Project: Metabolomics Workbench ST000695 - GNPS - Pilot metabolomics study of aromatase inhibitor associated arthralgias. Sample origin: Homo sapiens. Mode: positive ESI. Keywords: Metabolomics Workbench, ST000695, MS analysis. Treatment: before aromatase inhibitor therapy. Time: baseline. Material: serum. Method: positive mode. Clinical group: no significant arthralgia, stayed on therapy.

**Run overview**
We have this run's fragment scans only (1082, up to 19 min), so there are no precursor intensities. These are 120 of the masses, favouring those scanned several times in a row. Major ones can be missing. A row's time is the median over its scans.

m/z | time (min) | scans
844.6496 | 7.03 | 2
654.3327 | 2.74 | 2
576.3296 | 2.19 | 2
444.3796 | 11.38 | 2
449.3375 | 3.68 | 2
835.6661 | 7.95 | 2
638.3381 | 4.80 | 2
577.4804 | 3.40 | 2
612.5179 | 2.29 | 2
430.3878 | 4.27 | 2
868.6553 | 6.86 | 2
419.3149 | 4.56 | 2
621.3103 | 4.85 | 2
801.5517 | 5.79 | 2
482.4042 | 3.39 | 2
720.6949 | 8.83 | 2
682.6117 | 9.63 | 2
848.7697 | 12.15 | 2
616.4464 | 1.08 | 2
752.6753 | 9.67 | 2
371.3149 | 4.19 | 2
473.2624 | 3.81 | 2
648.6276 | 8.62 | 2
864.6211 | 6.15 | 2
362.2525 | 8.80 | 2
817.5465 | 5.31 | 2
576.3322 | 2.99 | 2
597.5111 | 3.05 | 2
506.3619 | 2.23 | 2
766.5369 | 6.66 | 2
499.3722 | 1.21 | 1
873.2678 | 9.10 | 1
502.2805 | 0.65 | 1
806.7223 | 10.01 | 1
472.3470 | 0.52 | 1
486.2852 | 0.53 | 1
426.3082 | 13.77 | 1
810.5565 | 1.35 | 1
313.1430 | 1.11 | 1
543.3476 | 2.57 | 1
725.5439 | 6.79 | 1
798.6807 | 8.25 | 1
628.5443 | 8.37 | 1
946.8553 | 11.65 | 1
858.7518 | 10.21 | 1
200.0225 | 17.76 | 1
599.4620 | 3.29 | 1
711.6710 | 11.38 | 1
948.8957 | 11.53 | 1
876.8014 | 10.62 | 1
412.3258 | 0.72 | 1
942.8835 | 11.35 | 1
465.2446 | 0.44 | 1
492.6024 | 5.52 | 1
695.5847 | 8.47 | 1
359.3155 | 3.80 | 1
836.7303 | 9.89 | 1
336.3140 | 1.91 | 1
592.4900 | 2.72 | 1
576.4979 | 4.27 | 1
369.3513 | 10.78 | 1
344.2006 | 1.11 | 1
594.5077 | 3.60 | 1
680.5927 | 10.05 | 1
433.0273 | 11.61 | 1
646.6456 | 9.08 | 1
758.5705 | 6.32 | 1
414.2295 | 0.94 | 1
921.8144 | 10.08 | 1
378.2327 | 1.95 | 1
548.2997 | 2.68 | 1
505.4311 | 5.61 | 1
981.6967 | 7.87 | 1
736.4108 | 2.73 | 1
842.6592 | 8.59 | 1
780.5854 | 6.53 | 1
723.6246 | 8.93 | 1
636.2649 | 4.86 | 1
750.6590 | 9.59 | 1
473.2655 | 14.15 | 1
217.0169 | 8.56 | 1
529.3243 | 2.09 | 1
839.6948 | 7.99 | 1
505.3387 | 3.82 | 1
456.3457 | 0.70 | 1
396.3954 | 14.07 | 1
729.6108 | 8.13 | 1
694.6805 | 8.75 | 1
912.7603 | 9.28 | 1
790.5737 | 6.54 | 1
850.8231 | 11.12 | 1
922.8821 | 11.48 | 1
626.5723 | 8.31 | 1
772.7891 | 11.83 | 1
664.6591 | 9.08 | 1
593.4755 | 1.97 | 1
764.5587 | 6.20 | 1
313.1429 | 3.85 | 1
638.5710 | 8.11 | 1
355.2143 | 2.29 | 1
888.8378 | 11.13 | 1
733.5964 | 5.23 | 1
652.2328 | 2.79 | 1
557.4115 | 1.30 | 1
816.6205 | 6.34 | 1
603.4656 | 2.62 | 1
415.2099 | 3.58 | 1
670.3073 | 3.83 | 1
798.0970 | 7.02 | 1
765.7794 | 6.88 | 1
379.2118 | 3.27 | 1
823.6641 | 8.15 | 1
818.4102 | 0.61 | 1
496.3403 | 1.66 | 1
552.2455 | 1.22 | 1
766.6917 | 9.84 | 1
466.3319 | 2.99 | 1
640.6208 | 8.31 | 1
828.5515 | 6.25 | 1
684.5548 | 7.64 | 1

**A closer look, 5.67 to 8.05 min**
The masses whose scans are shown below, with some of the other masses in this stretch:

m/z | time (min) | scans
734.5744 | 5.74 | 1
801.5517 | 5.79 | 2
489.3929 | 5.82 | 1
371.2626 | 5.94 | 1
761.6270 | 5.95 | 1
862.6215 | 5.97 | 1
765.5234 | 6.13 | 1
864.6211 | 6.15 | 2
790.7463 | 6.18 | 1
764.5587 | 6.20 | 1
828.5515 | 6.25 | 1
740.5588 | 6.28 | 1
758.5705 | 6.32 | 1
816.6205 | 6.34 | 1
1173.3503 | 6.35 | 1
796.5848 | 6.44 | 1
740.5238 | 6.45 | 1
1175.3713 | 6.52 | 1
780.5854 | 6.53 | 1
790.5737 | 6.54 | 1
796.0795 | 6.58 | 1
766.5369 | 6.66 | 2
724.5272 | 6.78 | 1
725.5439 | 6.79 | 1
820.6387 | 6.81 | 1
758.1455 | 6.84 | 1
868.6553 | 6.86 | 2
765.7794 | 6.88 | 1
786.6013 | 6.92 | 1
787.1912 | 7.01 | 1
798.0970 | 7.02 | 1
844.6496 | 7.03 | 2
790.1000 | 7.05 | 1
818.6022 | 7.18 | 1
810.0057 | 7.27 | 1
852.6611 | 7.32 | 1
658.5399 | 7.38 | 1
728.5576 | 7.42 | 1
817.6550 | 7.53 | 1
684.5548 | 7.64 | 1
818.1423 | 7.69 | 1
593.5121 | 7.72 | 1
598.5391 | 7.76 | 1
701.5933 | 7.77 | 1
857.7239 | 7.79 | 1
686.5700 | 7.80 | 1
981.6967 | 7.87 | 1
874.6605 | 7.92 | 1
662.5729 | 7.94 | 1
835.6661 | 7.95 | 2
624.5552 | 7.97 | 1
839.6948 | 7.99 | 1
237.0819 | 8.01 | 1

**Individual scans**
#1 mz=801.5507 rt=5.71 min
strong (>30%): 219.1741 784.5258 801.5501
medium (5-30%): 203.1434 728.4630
[M+NH4]+ of C48H69N3O6; best candidate, uncertain: Irganox 3114, CC(C)(C)c1cc(Cn2c(=O)n(Cc3cc(C(C)(C)C)c(O)c(C(C)(C)C)c3)c(=O)n(Cc3cc(C(C)(C)C)c(O)c(C(C)(C)C)c3)c2=O)cc(C(C)(C)C)c1O. Class: Benzene and substituted derivatives.
Possible structures for C48H69N3O6 [M+NH4]+ (probability):
  Irganox 3114, CC(C)(C)c1cc(Cn2c(=O)n(Cc3cc(C(C)(C)C)c(O)c(C(C)(C)C)c3)c(=O)n(Cc3cc(C(C)(C)C)c(O)c(C(C)(C)C)c3)c2=O)cc(C(C)(C)C)c1O 0.66
  other 0.34

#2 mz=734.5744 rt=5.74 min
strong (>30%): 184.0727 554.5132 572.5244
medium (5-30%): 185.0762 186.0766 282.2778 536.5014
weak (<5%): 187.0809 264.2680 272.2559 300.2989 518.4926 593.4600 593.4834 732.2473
Precursor loses C6H10O5 to 572.5244, C6H12O6 to 554.5132.

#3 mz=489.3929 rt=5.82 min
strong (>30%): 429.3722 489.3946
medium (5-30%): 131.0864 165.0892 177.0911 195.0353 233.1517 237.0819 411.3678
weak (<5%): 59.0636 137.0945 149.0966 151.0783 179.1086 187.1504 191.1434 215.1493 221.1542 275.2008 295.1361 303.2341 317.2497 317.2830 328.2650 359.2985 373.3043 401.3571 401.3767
Fragments: 429.3722 C29H49O2+, 177.0911 C11H13O2+, 149.0966 C10H13O+, 131.0864 C10H11+. The ion is C31H53O4+.

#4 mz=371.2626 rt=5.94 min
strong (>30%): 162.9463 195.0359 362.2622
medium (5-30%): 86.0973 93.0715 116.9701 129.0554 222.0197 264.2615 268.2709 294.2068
Fragments with one fitting formula: 129.0554 C6H9O3+, 86.0973 C5H12N+.

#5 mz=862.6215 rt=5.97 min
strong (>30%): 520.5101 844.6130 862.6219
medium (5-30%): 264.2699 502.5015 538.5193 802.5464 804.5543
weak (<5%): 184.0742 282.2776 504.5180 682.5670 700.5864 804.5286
Tentatively the lipid Hex2Cer 34:1;O2 (C46H87NO13, [M+H]+).

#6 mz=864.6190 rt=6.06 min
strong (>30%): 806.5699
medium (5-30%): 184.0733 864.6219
Tentative composition C46H88NO13+. The selected precursor is its M+2 isotope peak.

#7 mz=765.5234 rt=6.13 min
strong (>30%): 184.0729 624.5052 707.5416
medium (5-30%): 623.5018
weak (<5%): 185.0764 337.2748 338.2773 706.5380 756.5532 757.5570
Tentative composition C43H75NO8P+. The selected precursor is its M+1 isotope peak.

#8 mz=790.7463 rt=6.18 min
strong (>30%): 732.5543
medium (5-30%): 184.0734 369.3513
Tentative composition C54H96NO2+. Some main peaks are unassigned, so the spectrum may be mixed.

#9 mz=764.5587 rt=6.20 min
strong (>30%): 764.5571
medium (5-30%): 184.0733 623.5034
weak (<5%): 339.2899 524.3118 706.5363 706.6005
Lipid: PC O-36:6 (C44H78NO7P, [M+H]+).

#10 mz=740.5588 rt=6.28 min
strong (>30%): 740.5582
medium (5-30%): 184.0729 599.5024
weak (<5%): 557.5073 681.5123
The ion is C42H79NO7P+.

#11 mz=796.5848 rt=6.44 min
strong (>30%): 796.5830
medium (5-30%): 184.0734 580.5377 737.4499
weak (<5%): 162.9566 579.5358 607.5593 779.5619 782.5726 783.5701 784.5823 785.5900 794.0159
Tentative composition C45H83NO8P+.

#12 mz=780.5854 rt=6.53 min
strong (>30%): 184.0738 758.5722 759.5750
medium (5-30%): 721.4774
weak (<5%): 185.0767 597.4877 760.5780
Tentative composition C43H84NNaO7P+. This spectrum alone may not be enough to confirm it. Some main peaks are unassigned, so the spectrum may be mixed.

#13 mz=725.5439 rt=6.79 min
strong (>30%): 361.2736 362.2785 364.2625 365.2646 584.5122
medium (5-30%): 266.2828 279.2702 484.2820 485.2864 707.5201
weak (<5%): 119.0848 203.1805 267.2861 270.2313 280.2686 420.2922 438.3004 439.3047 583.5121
Tentative composition C42H78O7P+. Another ion of the same compound would help confirm this.

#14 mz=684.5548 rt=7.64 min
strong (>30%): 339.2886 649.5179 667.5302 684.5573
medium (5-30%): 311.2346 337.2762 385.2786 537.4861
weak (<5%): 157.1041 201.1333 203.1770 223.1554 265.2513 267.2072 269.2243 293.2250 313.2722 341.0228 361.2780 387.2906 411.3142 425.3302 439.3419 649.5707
C43H74NO5+; most likely C43H70O5 as [M+NH4]+. No structure assigned. Class: Glycerolipids.

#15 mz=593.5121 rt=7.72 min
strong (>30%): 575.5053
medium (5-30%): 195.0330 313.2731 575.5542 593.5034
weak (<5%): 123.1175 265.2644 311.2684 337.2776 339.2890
Assigned ions: 575.5053 C37H67O4+, 339.2890 C21H39O3+, 313.2731 C19H37O3+. C37H69O5+; most likely C37H68O5 as [M+H]+. No structure assigned. Class: Glycerolipids.

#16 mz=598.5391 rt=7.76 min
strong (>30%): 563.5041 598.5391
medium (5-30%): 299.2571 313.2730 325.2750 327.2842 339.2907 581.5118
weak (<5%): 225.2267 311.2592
[M+NH4]+ of DG 33:1, C36H68O5 (rule-based lipid annotation). Only the total of carbons and double bonds is known.

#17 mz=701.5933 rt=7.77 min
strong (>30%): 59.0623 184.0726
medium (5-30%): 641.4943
Tentative composition C40H82N2O5P+.

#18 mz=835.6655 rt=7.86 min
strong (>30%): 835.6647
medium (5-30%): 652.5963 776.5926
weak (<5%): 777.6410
Likely the lipid SM 42:2;O2 (C47H93N2O6P, [M+Na]+).

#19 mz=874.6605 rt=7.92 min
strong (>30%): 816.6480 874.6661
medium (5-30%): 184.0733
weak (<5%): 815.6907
Tentative composition C52H93NO7P+.

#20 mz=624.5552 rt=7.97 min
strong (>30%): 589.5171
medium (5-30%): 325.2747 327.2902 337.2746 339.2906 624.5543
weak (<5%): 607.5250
Tentative composition C38H74NO5+.

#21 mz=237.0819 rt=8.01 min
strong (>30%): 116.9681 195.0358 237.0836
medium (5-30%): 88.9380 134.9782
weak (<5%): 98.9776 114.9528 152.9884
Reads as inorganic or metal-containing ion.

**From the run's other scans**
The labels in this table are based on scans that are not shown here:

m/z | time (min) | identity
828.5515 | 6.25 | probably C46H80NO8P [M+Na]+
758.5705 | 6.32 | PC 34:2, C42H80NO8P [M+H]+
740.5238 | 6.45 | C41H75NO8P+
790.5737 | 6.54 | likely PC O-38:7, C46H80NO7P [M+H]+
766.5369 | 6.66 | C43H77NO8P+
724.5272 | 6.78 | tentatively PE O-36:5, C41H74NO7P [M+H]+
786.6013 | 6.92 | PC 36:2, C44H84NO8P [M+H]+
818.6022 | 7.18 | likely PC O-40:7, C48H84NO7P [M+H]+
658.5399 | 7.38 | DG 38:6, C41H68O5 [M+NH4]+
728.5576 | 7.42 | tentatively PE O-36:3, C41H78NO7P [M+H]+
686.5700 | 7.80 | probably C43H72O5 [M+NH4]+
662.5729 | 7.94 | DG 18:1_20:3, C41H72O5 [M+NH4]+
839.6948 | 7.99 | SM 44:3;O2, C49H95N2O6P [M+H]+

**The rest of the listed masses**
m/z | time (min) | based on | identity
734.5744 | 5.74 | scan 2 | unassigned
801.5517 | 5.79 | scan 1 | tentatively Irganox 3114, C48H69N3O6 [M+NH4]+, usually a lab contaminant
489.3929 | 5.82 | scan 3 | C31H53O4+
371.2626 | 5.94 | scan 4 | unassigned
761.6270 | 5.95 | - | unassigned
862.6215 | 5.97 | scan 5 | tentatively Hex2Cer 34:1;O2, C46H87NO13 [M+H]+
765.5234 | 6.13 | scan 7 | perhaps an isotope peak of C43H75NO8P+
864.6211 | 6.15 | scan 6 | perhaps an isotope peak of C46H88NO13+
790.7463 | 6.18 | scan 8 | tentatively C54H96NO2+ (the spectrum may be mixed)
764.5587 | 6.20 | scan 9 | PC O-36:6, C44H78NO7P [M+H]+
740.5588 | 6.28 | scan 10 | C42H79NO7P+
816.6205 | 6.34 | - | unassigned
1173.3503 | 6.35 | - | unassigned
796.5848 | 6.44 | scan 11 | tentatively C45H83NO8P+
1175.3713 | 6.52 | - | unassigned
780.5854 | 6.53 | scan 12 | tentatively C43H84NNaO7P+ (the spectrum may be mixed)
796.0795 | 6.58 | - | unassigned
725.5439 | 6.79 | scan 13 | tentatively C42H78O7P+
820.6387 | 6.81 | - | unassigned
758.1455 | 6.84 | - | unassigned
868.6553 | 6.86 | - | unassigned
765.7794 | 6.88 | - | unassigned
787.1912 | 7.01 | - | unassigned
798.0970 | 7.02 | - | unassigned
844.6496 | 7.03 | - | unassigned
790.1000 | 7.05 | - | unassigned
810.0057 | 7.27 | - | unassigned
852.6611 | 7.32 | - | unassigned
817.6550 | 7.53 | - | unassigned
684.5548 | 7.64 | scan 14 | probably C43H70O5 [M+NH4]+
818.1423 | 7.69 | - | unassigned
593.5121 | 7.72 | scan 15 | probably C37H68O5 [M+H]+
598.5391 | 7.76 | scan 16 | DG 33:1, C36H68O5 [M+NH4]+
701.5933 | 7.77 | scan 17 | tentatively C40H82N2O5P+
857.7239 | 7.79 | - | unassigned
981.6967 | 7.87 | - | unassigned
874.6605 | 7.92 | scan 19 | tentatively C52H93NO7P+
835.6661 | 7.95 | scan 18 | likely SM 42:2;O2, C47H93N2O6P [M+Na]+
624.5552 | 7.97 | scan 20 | tentatively C38H74NO5+
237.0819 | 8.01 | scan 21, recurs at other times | probably an inorganic or metal-containing ion (perhaps background, or a peak's tail)